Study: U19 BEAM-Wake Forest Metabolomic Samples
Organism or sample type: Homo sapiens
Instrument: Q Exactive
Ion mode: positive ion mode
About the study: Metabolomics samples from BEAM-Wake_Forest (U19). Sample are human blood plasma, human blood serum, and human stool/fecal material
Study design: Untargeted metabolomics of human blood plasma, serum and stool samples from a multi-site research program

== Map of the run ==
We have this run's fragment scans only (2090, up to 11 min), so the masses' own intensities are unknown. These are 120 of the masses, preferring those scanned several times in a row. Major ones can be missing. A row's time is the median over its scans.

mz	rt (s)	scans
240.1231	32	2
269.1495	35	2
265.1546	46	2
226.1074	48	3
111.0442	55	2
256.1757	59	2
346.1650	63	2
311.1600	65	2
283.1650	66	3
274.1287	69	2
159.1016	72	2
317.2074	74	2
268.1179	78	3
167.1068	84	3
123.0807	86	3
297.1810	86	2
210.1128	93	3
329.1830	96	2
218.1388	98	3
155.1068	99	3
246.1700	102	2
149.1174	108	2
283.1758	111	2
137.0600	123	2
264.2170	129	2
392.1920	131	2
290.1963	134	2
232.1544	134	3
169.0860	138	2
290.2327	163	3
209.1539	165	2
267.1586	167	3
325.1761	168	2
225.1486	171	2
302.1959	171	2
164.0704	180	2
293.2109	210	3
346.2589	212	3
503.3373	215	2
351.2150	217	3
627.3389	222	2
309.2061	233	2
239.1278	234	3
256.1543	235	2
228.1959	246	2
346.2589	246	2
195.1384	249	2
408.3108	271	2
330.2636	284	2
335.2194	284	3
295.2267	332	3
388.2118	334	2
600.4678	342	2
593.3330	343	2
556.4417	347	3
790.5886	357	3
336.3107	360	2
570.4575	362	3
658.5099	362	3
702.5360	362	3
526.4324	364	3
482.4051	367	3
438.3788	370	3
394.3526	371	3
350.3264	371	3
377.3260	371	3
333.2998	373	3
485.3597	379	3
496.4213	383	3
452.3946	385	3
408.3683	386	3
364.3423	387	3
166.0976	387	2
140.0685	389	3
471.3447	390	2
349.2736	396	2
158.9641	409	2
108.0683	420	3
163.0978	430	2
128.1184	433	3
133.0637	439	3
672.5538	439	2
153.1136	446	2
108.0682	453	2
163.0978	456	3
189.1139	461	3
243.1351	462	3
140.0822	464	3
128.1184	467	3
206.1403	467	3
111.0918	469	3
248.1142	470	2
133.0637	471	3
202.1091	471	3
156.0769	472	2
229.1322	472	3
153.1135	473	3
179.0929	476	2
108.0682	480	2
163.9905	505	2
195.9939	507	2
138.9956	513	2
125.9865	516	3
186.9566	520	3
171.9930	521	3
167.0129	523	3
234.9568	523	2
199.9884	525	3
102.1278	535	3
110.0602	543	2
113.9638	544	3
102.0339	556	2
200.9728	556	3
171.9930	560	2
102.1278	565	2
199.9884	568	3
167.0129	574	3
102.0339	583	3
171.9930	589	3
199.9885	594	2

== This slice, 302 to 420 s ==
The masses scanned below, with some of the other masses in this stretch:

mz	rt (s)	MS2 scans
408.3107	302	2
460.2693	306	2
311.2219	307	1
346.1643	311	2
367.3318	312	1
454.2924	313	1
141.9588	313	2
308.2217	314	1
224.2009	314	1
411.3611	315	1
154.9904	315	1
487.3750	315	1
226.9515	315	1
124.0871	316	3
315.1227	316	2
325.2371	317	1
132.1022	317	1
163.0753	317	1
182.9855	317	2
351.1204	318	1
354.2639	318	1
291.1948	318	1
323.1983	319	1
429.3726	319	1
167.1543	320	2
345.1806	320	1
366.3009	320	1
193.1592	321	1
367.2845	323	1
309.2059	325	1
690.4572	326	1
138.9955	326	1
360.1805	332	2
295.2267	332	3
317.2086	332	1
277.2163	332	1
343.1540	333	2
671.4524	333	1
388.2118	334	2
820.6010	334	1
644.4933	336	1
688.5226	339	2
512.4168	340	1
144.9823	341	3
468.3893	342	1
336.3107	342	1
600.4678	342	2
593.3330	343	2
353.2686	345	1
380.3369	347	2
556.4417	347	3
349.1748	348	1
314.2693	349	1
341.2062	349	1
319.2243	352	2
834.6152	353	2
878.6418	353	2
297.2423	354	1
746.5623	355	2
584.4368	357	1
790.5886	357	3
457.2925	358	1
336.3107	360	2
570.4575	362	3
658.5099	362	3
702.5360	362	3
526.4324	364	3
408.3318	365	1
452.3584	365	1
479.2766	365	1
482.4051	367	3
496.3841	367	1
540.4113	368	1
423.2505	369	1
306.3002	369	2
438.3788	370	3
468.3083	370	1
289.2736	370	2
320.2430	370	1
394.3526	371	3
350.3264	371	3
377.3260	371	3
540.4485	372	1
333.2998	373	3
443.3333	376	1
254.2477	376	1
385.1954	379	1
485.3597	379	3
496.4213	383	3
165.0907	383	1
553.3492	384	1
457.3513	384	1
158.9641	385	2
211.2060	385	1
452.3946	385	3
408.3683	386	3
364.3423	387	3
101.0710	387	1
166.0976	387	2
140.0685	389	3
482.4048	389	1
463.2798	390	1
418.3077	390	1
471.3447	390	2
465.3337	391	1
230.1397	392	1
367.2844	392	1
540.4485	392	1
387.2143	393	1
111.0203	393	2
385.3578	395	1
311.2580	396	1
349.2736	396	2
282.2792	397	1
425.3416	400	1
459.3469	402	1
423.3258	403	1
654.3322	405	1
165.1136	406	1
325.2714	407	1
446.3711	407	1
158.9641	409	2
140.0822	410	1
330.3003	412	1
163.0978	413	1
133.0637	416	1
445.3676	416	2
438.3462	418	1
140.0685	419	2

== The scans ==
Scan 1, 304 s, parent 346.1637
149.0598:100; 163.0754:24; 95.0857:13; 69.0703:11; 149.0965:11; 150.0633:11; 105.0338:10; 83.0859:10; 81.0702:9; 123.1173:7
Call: C19H24NO5+; most likely C19H20O5 as [M+NH4]+. No structure assigned. Confidence 0.95.
Assigned peaks: 163.0754 C10H11O2+; 149.0965 C10H13O+; 149.0598 C9H9O2+; 123.1173 C9H15+; 105.0338 C7H5O+; 95.0857 C7H11+; 83.0859 C6H11+; 81.0702 C6H9+; 69.0703 C5H9+
Chance of each structure for C19H20O5 [M+NH4]+: 3-(2-benzoyloxyethoxy)propyl benzoate, O=C(OCCCOCCOC(=O)c1ccccc1)c1ccccc1 (7%); 2-(2-benzoyloxypropoxy)ethyl benzoate, CC(COCCOC(=O)c1ccccc1)OC(=O)c1ccccc1 (6%); none of these (87%)

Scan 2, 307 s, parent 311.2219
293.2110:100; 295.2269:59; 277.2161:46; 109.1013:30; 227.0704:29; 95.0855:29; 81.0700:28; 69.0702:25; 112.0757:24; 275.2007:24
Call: Ion formula C18H31O4+; adduct and structure open. Confidence 0.99.
Assigned peaks: 293.2110 C18H29O3+; 275.2007 C18H27O2+; 109.1013 C8H13+; 95.0855 C7H11+; 81.0700 C6H9+; 69.0702 C5H9+

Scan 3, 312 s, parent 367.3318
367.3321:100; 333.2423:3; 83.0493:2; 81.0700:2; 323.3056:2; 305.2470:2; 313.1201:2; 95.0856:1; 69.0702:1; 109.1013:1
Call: Best ion formula, uncertain: C22H43N2O2+. This ion alone may not settle the call. Confidence 0.85.
Assigned peaks: 367.3321 C22H43N2O2+ precursor; 323.3056 C20H39N2O+; 109.1013 C8H13+; 95.0856 C7H11+; 83.0493 C5H7O+; 81.0700 C6H9+; 69.0702 C5H9+

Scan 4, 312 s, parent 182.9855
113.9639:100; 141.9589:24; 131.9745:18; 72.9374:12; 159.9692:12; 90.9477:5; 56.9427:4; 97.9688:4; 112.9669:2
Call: Likely inorganic or metal-containing ion. Confidence 0.80.

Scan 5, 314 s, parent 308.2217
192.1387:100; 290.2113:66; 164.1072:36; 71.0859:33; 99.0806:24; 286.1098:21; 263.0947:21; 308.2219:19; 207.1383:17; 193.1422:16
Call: Ion formula C18H30NO3+; adduct and structure open. Confidence 0.99.
Assigned peaks: 308.2219 C18H30NO3+ precursor; 290.2113 C18H28NO2+; 207.1383 C13H19O2+; 192.1387 C12H18NO+; 164.1072 C10H14NO+; 99.0806 C6H11O+; 71.0859 C5H11+

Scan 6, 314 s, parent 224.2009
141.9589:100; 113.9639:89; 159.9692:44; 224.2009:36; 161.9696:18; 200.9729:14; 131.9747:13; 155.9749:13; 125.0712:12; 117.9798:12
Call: Ion formula C14H26NO+; adduct and structure open. Some main peaks are unassigned, so the spectrum may be mixed.

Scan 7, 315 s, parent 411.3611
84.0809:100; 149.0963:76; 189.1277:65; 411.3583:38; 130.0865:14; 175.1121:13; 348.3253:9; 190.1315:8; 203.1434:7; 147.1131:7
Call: Fragments with one fitting formula: 149.0963 C10H13O+, 147.1131 C6H15N2O2+, 130.0865 C6H12NO2+, 84.0809 C5H10N+. Commonly read as 84.0809 (lysine or pipecolate immonium), though other structures fit.

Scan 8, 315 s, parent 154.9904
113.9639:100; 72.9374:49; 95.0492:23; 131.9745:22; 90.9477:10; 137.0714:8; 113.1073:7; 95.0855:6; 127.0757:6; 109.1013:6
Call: Probably not a sample metabolite as such: iron adduct ion, FeC4H7N2O+. Confidence 0.96.

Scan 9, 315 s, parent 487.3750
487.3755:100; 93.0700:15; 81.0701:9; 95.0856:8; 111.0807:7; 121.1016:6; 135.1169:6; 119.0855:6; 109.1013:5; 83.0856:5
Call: Candidate ion formulas, none certain: C26H51N2O6+ 0.19. Fragments with one fitting formula: 135.1169 C10H15+, 121.1016 C9H13+, 119.0855 C9H11+, 111.0807 C7H11O+, 109.1013 C8H13+, 95.0856 C7H11+, 93.0700 C7H9+, 83.0856 C6H11+, 81.0701 C6H9+.

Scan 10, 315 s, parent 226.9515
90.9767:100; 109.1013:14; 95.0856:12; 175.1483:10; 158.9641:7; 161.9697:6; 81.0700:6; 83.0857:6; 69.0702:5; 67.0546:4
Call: Likely salt cluster ion. Confidence 0.95.

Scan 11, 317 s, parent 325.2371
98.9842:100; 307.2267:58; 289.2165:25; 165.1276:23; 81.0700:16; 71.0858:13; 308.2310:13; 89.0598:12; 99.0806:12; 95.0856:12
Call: C19H33O4+; most likely C19H32O4 as [M+H]+. No structure assigned. Confidence 0.80.
Assigned peaks: 307.2267 C19H31O3+; 289.2165 C19H29O2+; 165.1276 C11H17O+; 99.0806 C6H11O+; 95.0856 C7H11+; 81.0700 C6H9+; 71.0858 C5H11+

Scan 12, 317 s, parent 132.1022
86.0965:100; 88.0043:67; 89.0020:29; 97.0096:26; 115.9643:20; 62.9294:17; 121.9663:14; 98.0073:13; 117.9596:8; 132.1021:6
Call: C6H14NO2+; most likely C6H13NO2 as [M+H]+. No structure assigned. Some main peaks are unassigned, so the spectrum may be mixed.

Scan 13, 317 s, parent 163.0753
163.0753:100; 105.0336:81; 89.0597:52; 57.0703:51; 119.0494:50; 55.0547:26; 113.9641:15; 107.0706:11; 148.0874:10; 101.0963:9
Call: C10H11O2+; most likely C10H10O2 as [M+H]+. No structure assigned. Confidence 0.78.
Assigned peaks: 163.0753 C10H11O2+ precursor; 119.0494 C8H7O+; 105.0336 C7H5O+; 55.0547 C4H7+
Chance of each structure for C10H10O2 [M+H]+: Benzoylacetone, CC(=O)CC(=O)c1ccccc1 (13%); Allyl benzoate, C=CCOC(=O)c1ccccc1 (13%); 1-(3a,7a-dihydro-1-benzofuran-6-yl)ethanone, CC(=O)C1=CC2OC=CC2C=C1 (13%); none of these (61%)

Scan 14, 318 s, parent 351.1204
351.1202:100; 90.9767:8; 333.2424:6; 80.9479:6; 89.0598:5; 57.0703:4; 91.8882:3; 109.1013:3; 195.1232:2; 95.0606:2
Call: Ion formula C19H20NaO5+; adduct and structure open. This ion alone may not settle the call.

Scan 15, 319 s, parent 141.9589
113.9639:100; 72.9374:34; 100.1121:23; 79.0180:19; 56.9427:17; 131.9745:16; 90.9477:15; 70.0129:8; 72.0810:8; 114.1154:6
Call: Likely inorganic or metal-containing ion. Confidence 0.80.

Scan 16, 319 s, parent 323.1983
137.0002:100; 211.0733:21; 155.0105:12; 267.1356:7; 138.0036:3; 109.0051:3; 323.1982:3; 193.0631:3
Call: Likely butyl 3-dibutoxyphosphorylpropanoate, CCCCOC(=O)CCP(=O)(OCCCC)OCCCC (C15H31O5P, [M+H]+). Confidence 0.73. Likely class: Organic phosphonic acids and derivatives.
Assigned peaks: 323.1982 C15H32O5P+ precursor; 267.1356 C11H24O5P+; 211.0733 C7H16O5P+; 155.0105 C3H8O5P+; 137.0002 C3H6O4P+
Chance of each structure for C15H31O5P [M+H]+: butyl 3-dibutoxyphosphorylpropanoate, CCCCOC(=O)CCP(=O)(OCCCC)OCCCC (73%); none of these (27%)

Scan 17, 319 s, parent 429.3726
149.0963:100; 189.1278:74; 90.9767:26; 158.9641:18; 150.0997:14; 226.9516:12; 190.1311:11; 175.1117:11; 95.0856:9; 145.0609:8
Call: Ion formula C29H49O2+; adduct and structure open. Confidence 0.93. Likely class: Prenol lipids. A better scan would help confirm this.
Assigned peaks: 189.1278 C13H17O+; 175.1117 C12H15O+; 149.0963 C10H13O+; 95.0856 C7H11+
Chance of each structure for C29H48O2 [M+H]+: CC(C)=CCCC(C)CCCC(C)CCCC1(C)CCc2c(C)c(O)c(C)c(C)c2O1 (8%); Cc1cc(C)c2c(c1C)OC(C)(CCCC(C)CCCC(C)CCCC1(C)CO1)CC2 (in silico) (5%); Cc1cc(C)c2c(c1C)OC(C)(CCCC(C)CCCC(C)CCCC(C)C=O)CC2 (in silico) (3%); none of these (84%)

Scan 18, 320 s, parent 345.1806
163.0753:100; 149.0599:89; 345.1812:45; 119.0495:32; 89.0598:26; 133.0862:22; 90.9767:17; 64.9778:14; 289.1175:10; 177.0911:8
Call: Elutes with scan 16, and together they fit one molecule, C15H31O5P, as [M+H]+ there and [M+Na]+ here. Tentatively butyl 3-dibutoxyphosphorylpropanoate, CCCCOC(=O)CCP(=O)(OCCCC)OCCCC (C15H31O5P, [M+Na]+). Confidence 0.68. Likely class: Organic phosphonic acids and derivatives. This ion alone may not settle the call.
Assigned peaks: 345.1812 C15H31NaO5P+ precursor; 289.1175 C11H23NaO5P+; 177.0911 C11H13O2+; 163.0753 C10H11O2+; 149.0599 C9H9O2+; 119.0495 C8H7O+; 89.0598 C4H9O2+

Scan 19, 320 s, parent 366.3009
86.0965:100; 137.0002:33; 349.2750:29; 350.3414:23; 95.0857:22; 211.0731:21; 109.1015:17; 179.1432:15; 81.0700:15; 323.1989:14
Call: Best ion formula, uncertain: C22H40NO3+. Confidence 0.83.
Assigned peaks: 349.2750 C22H37O3+; 179.1432 C12H19O+; 109.1015 C8H13+; 95.0857 C7H11+; 86.0965 C5H12N+; 81.0700 C6H9+

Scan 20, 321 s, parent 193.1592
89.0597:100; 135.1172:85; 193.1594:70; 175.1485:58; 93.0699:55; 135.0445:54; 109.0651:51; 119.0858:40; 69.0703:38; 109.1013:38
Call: C13H21O+; most likely C13H20O as [M+H]+. No structure assigned. Confidence 0.85.
Assigned peaks: 193.1594 C13H21O+ precursor; 175.1485 C13H19+; 135.1172 C10H15+; 119.0858 C9H11+; 109.1013 C8H13+; 109.0651 C7H9O+; 93.0699 C7H9+; 69.0703 C5H9+

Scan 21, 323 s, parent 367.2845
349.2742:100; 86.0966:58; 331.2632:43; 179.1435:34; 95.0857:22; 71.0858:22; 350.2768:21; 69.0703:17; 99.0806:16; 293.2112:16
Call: Precursor loses H2O to 349.2742, 2 H2O to 331.2632. Fragments with one fitting formula: 99.0806 C6H11O+, 95.0857 C7H11+, 86.0966 C5H12N+, 71.0858 C5H11+, 69.0703 C5H9+. Commonly read as 86.0966 (leucine or isoleucine immonium), though other structures fit.

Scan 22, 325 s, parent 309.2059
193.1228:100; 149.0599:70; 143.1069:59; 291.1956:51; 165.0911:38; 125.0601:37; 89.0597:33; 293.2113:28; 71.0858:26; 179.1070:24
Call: Ion formula C18H29O4+; adduct and structure open. Confidence 0.95.
Assigned peaks: 291.1956 C18H27O3+; 193.1228 C12H17O2+; 179.1070 C11H15O2+; 165.0911 C10H13O2+; 149.0599 C9H9O2+; 143.1069 C8H15O2+; 125.0601 C7H9O2+; 71.0858 C5H11+

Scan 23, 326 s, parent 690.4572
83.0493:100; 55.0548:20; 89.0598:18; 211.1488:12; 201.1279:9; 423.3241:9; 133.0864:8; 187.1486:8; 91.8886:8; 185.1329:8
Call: Fragments with one fitting formula: 133.0864 C6H13O3+, 89.0598 C4H9O2+, 83.0493 C5H7O+. Commonly read as 89.0598 (polyethylene glycol unit), though other structures fit.

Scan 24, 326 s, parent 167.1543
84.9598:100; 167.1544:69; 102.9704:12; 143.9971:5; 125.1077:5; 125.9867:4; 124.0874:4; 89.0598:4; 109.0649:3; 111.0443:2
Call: Best ion formula, uncertain: C10H19N2+. This spectrum alone may not be enough to confirm it. Some main peaks are unassigned, so the spectrum may be mixed.

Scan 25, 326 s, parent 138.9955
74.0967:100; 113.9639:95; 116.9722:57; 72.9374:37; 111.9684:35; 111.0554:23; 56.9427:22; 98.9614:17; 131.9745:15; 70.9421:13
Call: Likely inorganic or metal-containing ion. Confidence 0.80.

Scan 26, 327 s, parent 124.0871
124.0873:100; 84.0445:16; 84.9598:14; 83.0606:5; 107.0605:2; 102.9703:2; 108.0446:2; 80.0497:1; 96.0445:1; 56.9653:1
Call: Best ion formula, uncertain: C6H10N3+. This spectrum alone may not be enough to confirm it.

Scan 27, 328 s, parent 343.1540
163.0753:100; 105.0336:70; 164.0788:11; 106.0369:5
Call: Tentatively Di(propylene glycol) dibenzoate, CC(COCC(C)OC(=O)c1ccccc1)OC(=O)c1ccccc1 (C20H22O5, [M+H]+). Confidence 0.61. Likely class: Benzene and substituted derivatives.
Assigned peaks: 163.0753 C10H11O2+; 105.0336 C7H5O+
Chance of each structure for C20H22O5 [M+H]+: Di(propylene glycol) dibenzoate, CC(COCC(C)OC(=O)c1ccccc1)OC(=O)c1ccccc1 (61%); 2-(2-benzoyloxypropoxy)propyl benzoate, CC(COC(=O)c1ccccc1)OCC(C)OC(=O)c1ccccc1 (11%); 3-(3-benzoyloxypropoxy)propyl benzoate, O=C(OCCCOCCCOC(=O)c1ccccc1)c1ccccc1 (10%); 2-(1-benzoyloxypropan-2-yloxy)propyl benzoate, CC(COC(=O)c1ccccc1)OC(C)COC(=O)c1ccccc1 (9%); none of these (9%)

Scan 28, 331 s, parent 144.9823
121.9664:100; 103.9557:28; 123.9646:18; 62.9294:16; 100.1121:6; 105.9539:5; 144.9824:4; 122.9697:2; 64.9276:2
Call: Likely inorganic or metal-containing ion. Confidence 0.80.

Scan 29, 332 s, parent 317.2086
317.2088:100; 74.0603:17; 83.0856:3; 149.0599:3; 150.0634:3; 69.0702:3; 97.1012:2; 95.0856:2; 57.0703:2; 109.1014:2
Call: Best ion formula, uncertain: C18H30NaO3+. Confidence 0.78.
Assigned peaks: 317.2088 C18H30NaO3+ precursor; 149.0599 C9H9O2+; 109.1014 C8H13+; 97.1012 C7H13+; 95.0856 C7H11+; 83.0856 C6H11+; 69.0702 C5H9+; 57.0703 C4H9+

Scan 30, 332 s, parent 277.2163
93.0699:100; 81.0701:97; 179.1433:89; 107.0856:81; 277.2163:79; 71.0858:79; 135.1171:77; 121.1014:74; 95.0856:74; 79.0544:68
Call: Ion formula C18H29O2+; adduct and structure open. Confidence 1.00.
Assigned peaks: 277.2163 C18H29O2+ precursor; 179.1433 C12H19O+; 135.1171 C10H15+; 121.1014 C9H13+; 107.0856 C8H11+; 95.0856 C7H11+; 93.0699 C7H9+; 81.0701 C6H9+; 79.0544 C6H7+; 71.0858 C5H11+

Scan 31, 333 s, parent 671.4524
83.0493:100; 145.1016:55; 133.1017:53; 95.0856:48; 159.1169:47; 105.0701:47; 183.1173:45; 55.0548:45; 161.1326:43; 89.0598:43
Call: Best ion formula, uncertain: C40H63O8+. Confidence 0.74.
Assigned peaks: 183.1173 C14H15+; 161.1326 C12H17+; 159.1169 C12H15+; 145.1016 C11H13+; 133.1017 C10H13+; 105.0701 C8H9+; 95.0856 C7H11+; 83.0493 C5H7O+; 55.0548 C4H7+
Chance of each structure for C40H62O8 [M+H]+: CC=C(C)C(=O)OC1C(OC(=O)C(C)=CC)C2(CO)C(CC1(C)C)C1=CCC3C4(C)CCC(O)C(C)(C)C4CCC3(C)C1(C)C(O)C2O (6%); CC=C(C)C(=O)OCC1(C)C(O)CCC2(C)C1CCC1(C)C2CC=C2C3CC(C)(C)C(O)C(OC(=O)C(C)=CC)C3(CO)C(O)CC21C (5%); CC=C(C)C(=O)OCC1(C)C(O)CCC2(C)C1CCC1(C)C2CC=C2C3CC(C)(C)C(O)C(O)C3(COC(=O)C(C)=CC)C(O)CC21C (4%); none of these (85%)

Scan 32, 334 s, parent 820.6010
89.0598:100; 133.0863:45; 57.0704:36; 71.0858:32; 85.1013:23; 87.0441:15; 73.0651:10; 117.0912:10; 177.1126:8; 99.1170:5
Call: C40H86NO15+; most likely C40H82O15 as [M+NH4]+. No structure assigned. Confidence 0.87.
Assigned peaks: 177.1126 C8H17O4+; 133.0863 C6H13O3+; 117.0912 C6H13O2+; 99.1170 C7H15+; 89.0598 C4H9O2+; 87.0441 C4H7O2+; 85.1013 C6H13+; 73.0651 C4H9O+; 71.0858 C5H11+; 57.0704 C4H9+

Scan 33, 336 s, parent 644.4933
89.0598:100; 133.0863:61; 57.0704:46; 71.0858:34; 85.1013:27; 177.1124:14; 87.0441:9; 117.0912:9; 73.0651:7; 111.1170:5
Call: Tentatively CCCCCCCCCCCCOCCOCCOCCOCCOCCOCCOCCOCCOCCOCCO or a related isomer (C32H66O11, [M+NH4]+). Confidence 0.54. Likely class: Organooxygen compounds.
Assigned peaks: 177.1124 C8H17O4+; 133.0863 C6H13O3+; 117.0912 C6H13O2+; 111.1170 C8H15+; 89.0598 C4H9O2+; 87.0441 C4H7O2+; 85.1013 C6H13+; 73.0651 C4H9O+; 71.0858 C5H11+; 57.0704 C4H9+

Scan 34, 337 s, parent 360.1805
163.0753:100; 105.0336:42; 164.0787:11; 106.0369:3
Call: Comes out with scan 27, and the two masses fit one molecule, C20H22O5, as [M+H]+ there and [M+NH4]+ here. Tentatively Di(propylene glycol) dibenzoate, CC(COCC(C)OC(=O)c1ccccc1)OC(=O)c1ccccc1 (C20H22O5, [M+NH4]+). Confidence 0.63. Likely class: Benzene and substituted derivatives.
Assigned peaks: 163.0753 C10H11O2+; 105.0336 C7H5O+
Chance of each structure for C20H22O5 [M+NH4]+: Di(propylene glycol) dibenzoate, CC(COCC(C)OC(=O)c1ccccc1)OC(=O)c1ccccc1 (63%); 2-(2-benzoyloxypropoxy)propyl benzoate, CC(COC(=O)c1ccccc1)OCC(C)OC(=O)c1ccccc1 (14%); 2-(1-benzoyloxypropan-2-yloxy)propyl benzoate, CC(COC(=O)c1ccccc1)OC(C)COC(=O)c1ccccc1 (6%); 3-(3-benzoyloxypropoxy)propyl benzoate, O=C(OCCCOCCCOC(=O)c1ccccc1)c1ccccc1 (4%); none of these (13%)

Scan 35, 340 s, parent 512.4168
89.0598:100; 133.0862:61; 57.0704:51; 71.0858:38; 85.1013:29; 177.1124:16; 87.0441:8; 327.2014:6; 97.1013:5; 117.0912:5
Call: Tentatively Dodecylheptaglycol, CCCCCCCCCCCCOCCOCCOCCOCCOCCOCCOCCO or a related isomer (C26H54O8, [M+NH4]+). Confidence 0.54. Likely class: Organooxygen compounds.
Assigned peaks: 327.2014 C14H31O8+; 177.1124 C8H17O4+; 133.0862 C6H13O3+; 117.0912 C6H13O2+; 97.1013 C7H13+; 89.0598 C4H9O2+; 87.0441 C4H7O2+; 85.1013 C6H13+; 71.0858 C5H11+; 57.0704 C4H9+

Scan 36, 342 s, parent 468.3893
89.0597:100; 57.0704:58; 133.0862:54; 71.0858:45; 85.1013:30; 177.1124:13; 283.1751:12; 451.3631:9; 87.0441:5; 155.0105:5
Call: Tentatively Hexaethylene glycol monododecyl ether, CCCCCCCCCCCCOCCOCCOCCOCCOCCOCCO or a related isomer (C24H50O7, [M+NH4]+). Confidence 0.57. Likely class: Organooxygen compounds.
Assigned peaks: 451.3631 C24H51O7+; 283.1751 C12H27O7+; 87.0441 C4H7O2+; 85.1013 C6H13+; 71.0858 C5H11+; 57.0704 C4H9+

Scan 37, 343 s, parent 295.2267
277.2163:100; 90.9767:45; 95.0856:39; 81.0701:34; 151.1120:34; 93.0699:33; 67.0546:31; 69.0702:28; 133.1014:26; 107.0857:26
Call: C18H31O3+; most likely C18H30O3 as [M+H]+. No structure assigned. Confidence 0.87.
Assigned peaks: 277.2163 C18H29O2+; 151.1120 C10H15O+; 133.1014 C10H13+; 107.0857 C8H11+; 95.0856 C7H11+; 93.0699 C7H9+; 81.0701 C6H9+; 69.0702 C5H9+; 67.0546 C5H7+

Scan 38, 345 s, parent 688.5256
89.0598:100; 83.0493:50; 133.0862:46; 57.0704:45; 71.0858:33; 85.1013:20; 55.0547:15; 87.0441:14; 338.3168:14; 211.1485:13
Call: Fragments with one fitting formula: 133.0862 C6H13O3+, 89.0598 C4H9O2+, 87.0441 C4H7O2+, 85.1013 C6H13+, 83.0493 C5H7O+, 71.0858 C5H11+, 57.0704 C4H9+, 55.0547 C4H7+. Commonly read as 133.0862 (polyethylene glycol unit), 89.0598 (polyethylene glycol unit), though other structures fit.

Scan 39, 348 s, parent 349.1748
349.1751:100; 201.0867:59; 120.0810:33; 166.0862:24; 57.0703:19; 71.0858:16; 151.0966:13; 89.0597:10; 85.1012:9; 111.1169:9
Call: Candidate ion formulas, none certain: C18H25N2O5+ 0.12. Fragments with one fitting formula: 151.0966 C6H15O4+, 120.0810 C8H10N+, 111.1169 C8H15+, 89.0597 C4H9O2+, 85.1012 C6H13+, 71.0858 C5H11+, 57.0703 C4H9+. Commonly read as 120.0810 (phenylalanine immonium), 89.0597 (polyethylene glycol unit), though other structures fit.

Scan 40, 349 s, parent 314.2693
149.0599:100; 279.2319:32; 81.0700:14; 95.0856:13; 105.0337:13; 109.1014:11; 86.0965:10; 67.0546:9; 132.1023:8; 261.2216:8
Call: Ion formula C18H36NO3+; adduct and structure open.

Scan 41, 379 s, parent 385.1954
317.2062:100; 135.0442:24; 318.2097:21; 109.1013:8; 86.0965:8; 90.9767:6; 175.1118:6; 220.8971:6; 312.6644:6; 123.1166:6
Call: Fragments with one fitting formula: 123.1166 C9H15+, 109.1013 C8H13+, 86.0965 C5H12N+.

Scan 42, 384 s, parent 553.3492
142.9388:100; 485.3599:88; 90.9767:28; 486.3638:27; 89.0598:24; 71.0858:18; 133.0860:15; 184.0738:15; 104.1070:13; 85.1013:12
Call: Fragments with one fitting formula: 133.0860 C6H13O3+, 104.1070 C5H14NO+, 89.0598 C4H9O2+, 85.1013 C6H13+, 71.0858 C5H11+. Commonly read as 133.0860 (polyethylene glycol unit), 89.0598 (polyethylene glycol unit), though other structures fit.

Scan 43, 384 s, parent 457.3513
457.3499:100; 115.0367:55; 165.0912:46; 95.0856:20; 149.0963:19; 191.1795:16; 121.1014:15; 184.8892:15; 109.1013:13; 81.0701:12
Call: Fragments with one fitting formula: 165.0912 C10H13O2+, 149.0963 C10H13O+, 121.1014 C9H13+, 109.1013 C8H13+, 95.0856 C7H11+, 81.0701 C6H9+.

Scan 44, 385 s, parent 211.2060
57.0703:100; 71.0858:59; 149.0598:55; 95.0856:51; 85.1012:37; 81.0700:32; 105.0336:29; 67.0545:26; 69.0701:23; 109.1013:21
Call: Tentatively Myristic acid, CCCCCCCCCCCCCC(=O)O or a related isomer (C14H28O2, [M+H-H2O]+). Confidence 0.64. Likely class: Fatty Acyls.
Assigned peaks: 109.1013 C8H13+; 95.0856 C7H11+; 85.1012 C6H13+; 81.0700 C6H9+; 71.0858 C5H11+; 69.0701 C5H9+; 67.0545 C5H7+; 57.0703 C4H9+

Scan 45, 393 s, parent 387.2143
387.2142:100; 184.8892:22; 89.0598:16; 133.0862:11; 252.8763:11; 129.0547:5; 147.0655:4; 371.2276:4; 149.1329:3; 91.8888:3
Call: Fragments with one fitting formula: 149.1329 C11H17+, 147.0655 C6H11O4+, 133.0862 C6H13O3+, 129.0547 C6H9O3+, 89.0598 C4H9O2+. Commonly read as 133.0862 (polyethylene glycol unit), 89.0598 (polyethylene glycol unit), though other structures fit.

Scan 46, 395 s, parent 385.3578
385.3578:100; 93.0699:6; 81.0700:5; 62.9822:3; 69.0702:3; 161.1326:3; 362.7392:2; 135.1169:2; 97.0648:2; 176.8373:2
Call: Best ion formula, uncertain: C26H45N2+.

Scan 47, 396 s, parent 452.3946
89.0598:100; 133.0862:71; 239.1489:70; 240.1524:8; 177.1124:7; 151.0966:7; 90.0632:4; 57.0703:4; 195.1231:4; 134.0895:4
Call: Likely CCCCCCCCCCCCCCOCCOCCOCCOCCOCCO or a close isomer (C24H50O6, [M+NH4]+). Confidence 0.74. Likely class: Organooxygen compounds.
Assigned peaks: 239.1489 C10H23O6+; 195.1231 C8H19O5+; 151.0966 C6H15O4+; 57.0703 C4H9+

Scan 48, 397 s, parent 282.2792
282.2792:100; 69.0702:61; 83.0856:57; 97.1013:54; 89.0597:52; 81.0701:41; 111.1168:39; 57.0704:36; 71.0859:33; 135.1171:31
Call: Ion formula C18H36NO+; adduct and structure open. Confidence 1.00. Likely class: Fatty Acyls.
Assigned peaks: 282.2792 C18H36NO+ precursor; 135.1171 C10H15+; 111.1168 C8H15+; 97.1013 C7H13+; 83.0856 C6H11+; 81.0701 C6H9+; 71.0859 C5H11+; 69.0702 C5H9+; 57.0704 C4H9+

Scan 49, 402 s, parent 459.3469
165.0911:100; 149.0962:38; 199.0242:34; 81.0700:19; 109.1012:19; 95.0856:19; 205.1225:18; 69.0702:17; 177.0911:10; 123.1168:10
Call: C29H47O4+; most likely C29H46O4 as [M+H]+. No structure assigned. Confidence 0.84.
Assigned peaks: 205.1225 C13H17O2+; 177.0911 C11H13O2+; 165.0911 C10H13O2+; 149.0962 C10H13O+; 123.1168 C9H15+; 109.1012 C8H13+; 95.0856 C7H11+; 81.0700 C6H9+; 69.0702 C5H9+
Chance of each structure for C29H46O4 [M+H]+: Cc1c(C)c2c(c(C=O)c1O)CCC(C)(C(=O)CCC(C)CCCC(C)CCCC(C)C)O2 (13%); CC(=CCCC(C)CCCC(C)CCCC1(C)CCc2c(C)c(O)c(C)c(C)c2O1)C(=O)O (in silico) (8%); none of these (79%)

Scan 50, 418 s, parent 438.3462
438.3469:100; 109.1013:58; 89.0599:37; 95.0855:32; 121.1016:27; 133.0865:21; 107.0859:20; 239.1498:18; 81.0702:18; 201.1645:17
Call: Fragments with one fitting formula: 133.0865 C6H13O3+, 121.1016 C9H13+, 109.1013 C8H13+, 107.0859 C8H11+, 95.0855 C7H11+, 89.0599 C4H9O2+, 81.0702 C6H9+. Commonly read as 133.0865 (polyethylene glycol unit), 89.0599 (polyethylene glycol unit), though other structures fit.

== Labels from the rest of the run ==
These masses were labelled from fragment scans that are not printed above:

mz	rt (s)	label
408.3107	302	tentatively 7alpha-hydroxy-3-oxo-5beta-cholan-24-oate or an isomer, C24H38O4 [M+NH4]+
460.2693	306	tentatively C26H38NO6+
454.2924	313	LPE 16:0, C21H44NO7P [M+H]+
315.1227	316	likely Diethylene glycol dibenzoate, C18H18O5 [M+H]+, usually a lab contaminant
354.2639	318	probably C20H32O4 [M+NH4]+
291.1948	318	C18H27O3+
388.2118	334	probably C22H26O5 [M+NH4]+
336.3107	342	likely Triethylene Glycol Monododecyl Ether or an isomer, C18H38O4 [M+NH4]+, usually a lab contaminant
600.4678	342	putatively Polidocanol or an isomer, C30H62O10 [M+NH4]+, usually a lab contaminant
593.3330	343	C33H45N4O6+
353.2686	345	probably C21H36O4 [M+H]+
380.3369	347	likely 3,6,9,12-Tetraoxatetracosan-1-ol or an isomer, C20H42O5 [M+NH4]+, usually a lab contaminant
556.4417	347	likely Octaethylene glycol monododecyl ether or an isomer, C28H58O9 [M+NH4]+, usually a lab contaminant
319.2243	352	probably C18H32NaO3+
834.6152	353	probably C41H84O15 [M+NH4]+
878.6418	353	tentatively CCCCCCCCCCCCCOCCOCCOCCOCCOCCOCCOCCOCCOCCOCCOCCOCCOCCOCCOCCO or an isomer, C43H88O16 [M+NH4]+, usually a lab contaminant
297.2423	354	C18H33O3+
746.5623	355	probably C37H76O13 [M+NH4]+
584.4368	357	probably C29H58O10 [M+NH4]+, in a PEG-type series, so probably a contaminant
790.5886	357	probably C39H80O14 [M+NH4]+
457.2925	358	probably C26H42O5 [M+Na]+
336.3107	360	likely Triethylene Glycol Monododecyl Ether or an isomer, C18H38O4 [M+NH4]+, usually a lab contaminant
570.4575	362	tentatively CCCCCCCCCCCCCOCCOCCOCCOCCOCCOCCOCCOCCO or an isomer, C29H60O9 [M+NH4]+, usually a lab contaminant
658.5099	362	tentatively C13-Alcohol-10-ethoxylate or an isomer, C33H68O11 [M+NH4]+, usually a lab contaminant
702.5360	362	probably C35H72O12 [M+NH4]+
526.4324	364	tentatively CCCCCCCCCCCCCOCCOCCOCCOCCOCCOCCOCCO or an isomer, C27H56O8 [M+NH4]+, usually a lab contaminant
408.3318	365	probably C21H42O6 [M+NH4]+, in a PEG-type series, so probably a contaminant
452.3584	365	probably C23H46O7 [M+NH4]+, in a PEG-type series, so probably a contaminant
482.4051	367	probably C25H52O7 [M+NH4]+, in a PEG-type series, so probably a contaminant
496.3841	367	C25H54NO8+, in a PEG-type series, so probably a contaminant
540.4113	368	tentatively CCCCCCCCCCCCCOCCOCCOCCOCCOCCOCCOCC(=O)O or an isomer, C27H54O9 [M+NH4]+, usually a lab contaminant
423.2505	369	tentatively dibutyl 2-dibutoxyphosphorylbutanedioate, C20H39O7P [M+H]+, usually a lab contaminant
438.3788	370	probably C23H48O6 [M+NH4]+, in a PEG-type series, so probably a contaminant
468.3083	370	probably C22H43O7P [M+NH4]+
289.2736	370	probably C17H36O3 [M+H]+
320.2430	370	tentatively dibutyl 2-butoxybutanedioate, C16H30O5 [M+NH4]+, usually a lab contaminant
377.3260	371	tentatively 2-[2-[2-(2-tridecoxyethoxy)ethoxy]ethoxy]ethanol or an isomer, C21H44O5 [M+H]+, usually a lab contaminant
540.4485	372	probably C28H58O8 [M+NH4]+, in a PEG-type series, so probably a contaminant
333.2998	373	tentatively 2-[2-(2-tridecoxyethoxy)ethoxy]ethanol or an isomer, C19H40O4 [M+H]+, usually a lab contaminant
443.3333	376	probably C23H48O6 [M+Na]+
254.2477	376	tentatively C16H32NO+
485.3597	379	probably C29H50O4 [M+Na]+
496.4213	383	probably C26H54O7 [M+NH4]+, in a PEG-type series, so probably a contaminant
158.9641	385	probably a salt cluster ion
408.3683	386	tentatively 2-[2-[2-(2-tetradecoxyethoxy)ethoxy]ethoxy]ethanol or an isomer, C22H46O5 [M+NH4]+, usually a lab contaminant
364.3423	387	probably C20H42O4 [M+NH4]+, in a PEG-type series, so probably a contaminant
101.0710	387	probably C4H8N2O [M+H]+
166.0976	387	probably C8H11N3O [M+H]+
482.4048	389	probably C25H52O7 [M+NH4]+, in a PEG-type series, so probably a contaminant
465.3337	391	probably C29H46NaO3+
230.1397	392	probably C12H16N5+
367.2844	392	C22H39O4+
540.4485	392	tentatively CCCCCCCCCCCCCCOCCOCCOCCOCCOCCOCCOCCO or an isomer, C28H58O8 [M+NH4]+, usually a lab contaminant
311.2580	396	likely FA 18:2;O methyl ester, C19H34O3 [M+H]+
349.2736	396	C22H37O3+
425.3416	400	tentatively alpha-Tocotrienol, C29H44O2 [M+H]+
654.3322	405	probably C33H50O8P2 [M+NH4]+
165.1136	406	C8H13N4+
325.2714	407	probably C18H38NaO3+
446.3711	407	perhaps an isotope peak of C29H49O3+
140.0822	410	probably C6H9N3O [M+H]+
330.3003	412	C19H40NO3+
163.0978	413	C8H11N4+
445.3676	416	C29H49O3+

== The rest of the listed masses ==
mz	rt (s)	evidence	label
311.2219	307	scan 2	C18H31O4+
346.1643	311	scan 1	probably C19H20O5 [M+NH4]+
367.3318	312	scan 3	tentatively C22H43N2O2+
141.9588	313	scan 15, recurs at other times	probably an inorganic or metal-containing ion (perhaps background, or a peak's tail)
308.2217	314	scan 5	C18H30NO3+
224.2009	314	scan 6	probably C14H26NO+ (the spectrum may be mixed)
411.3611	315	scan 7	unknown
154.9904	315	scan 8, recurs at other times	probably an iron adduct ion (perhaps background, or a peak's tail)
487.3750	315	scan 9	unknown
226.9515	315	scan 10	probably a salt cluster ion
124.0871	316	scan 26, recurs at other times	tentatively C6H10N3+ (perhaps background, or a peak's tail)
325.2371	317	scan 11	probably C19H32O4 [M+H]+
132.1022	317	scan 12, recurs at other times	probably C6H13NO2 [M+H]+ (the spectrum may be mixed) (perhaps background, or a peak's tail)
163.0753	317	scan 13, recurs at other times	probably C10H10O2 [M+H]+ (perhaps background, or a peak's tail)
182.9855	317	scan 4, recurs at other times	probably an inorganic or metal-containing ion (perhaps background, or a peak's tail)
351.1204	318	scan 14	probably C19H20NaO5+
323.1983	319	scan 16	likely butyl 3-dibutoxyphosphorylpropanoate, C15H31O5P [M+H]+, usually a lab contaminant
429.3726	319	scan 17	probably C29H49O2+
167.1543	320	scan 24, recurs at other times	tentatively C10H19N2+ (the spectrum may be mixed) (perhaps background, or a peak's tail)
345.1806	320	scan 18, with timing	probably [M+Na]+ of the molecule that gives 323.1983 (likely butyl 3-dibutoxyphosphorylpropanoate), usually a lab contaminant
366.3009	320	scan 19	tentatively C22H40NO3+
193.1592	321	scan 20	probably C13H20O [M+H]+
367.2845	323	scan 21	unknown
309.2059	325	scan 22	C18H29O4+
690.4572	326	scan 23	unknown
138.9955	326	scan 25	probably an inorganic or metal-containing ion
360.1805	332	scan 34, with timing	probably [M+NH4]+ of the molecule that gives 343.1540 (tentatively Di(propylene glycol) dibenzoate), usually a lab contaminant
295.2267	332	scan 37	probably C18H30O3 [M+H]+
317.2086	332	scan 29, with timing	probably [M+Na]+ of the molecule that gives 295.2267 (C18H30O3)
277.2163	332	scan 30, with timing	probably [M+H-H2O]+ of the molecule that gives 295.2267 (C18H30O3)
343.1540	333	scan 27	tentatively Di(propylene glycol) dibenzoate, C20H22O5 [M+H]+, usually a lab contaminant
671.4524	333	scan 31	tentatively C40H63O8+
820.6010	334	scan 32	probably C40H82O15 [M+NH4]+
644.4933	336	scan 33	tentatively CCCCCCCCCCCCOCCOCCOCCOCCOCCOCCOCCOCCOCCOCCO or an isomer, C32H66O11 [M+NH4]+, usually a lab contaminant
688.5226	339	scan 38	unknown
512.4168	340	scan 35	tentatively Dodecylheptaglycol or an isomer, C26H54O8 [M+NH4]+, usually a lab contaminant
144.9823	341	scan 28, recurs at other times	probably an inorganic or metal-containing ion (perhaps background, or a peak's tail)
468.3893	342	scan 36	tentatively Hexaethylene glycol monododecyl ether or an isomer, C24H50O7 [M+NH4]+, usually a lab contaminant
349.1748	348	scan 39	unknown
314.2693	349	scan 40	probably C18H36NO3+
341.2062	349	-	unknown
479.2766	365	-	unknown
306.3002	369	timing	probably [M+NH4]+ of the molecule that gives 289.2736 (C17H36O3)
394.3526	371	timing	probably [M+NH4]+ of the molecule that gives 377.3260 (C21H44O5), usually a lab contaminant
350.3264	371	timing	probably [M+NH4]+ of the molecule that gives 333.2998 (tentatively 2-[2-(2-tridecoxyethoxy)ethoxy]ethanol or an isomer), usually a lab contaminant
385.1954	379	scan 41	unknown
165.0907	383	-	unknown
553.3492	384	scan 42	unknown
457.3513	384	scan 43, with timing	probably [M+Na]+ of the molecule that gives 452.3946 (likely CCCCCCCCCCCCCCOCCOCCOCCOCCOCCO or an isomer), usually a lab contaminant
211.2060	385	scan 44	tentatively Myristic acid or an isomer, C14H28O2 [M+H-H2O]+
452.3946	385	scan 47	likely CCCCCCCCCCCCCCOCCOCCOCCOCCOCCO or an isomer, C24H50O6 [M+NH4]+, usually a lab contaminant
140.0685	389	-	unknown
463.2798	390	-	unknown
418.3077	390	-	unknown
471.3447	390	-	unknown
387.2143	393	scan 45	unknown
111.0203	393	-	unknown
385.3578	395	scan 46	tentatively C26H45N2+
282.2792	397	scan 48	C18H36NO+
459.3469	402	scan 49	probably C29H46O4 [M+H]+
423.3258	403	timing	probably [M+H-2H2O]+ of the molecule that gives 459.3469 (C29H46O4)
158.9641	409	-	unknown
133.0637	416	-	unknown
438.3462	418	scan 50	unknown
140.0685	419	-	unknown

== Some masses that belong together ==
- At 319 s, 2 masses probably come from one molecule, likely butyl 3-dibutoxyphosphorylpropanoate (C15H31O5P), usually a lab contaminant: 323.1983 [M+H]+ and 345.1806 [M+Na]+.
- At 332 s, 3 masses probably come from one molecule, C18H30O3: 295.2267 [M+H]+, 317.2086 [M+Na]+ and 277.2163 [M+H-H2O]+.
- At 333 s, 2 masses probably come from one molecule, tentatively Di(propylene glycol) dibenzoate (C20H22O5), usually a lab contaminant: 343.1540 [M+H]+ and 360.1805 [M+NH4]+.
- At 370 s, 2 masses probably come from one molecule, C17H36O3: 289.2736 [M+H]+ and 306.3002 [M+NH4]+.
- At 371 s, 2 masses probably come from one molecule, tentatively 2-[2-[2-(2-tridecoxyethoxy)ethoxy]ethoxy]ethanol or an isomer (C21H44O5), usually a lab contaminant: 377.3260 [M+H]+ and 394.3526 [M+NH4]+.
- At 373 s, 2 masses probably come from one molecule, tentatively 2-[2-(2-tridecoxyethoxy)ethoxy]ethanol or an isomer (C19H40O4), usually a lab contaminant: 333.2998 [M+H]+ and 350.3264 [M+NH4]+.
- At 385 s, 2 masses probably come from one molecule, likely CCCCCCCCCCCCCCOCCOCCOCCOCCOCCO or an isomer (C24H50O6), usually a lab contaminant: 452.3946 [M+NH4]+ and 457.3513 [M+Na]+.
- At 402 s, 2 masses probably come from one molecule, C29H46O4: 459.3469 [M+H]+ and 423.3258 [M+H-2H2O]+.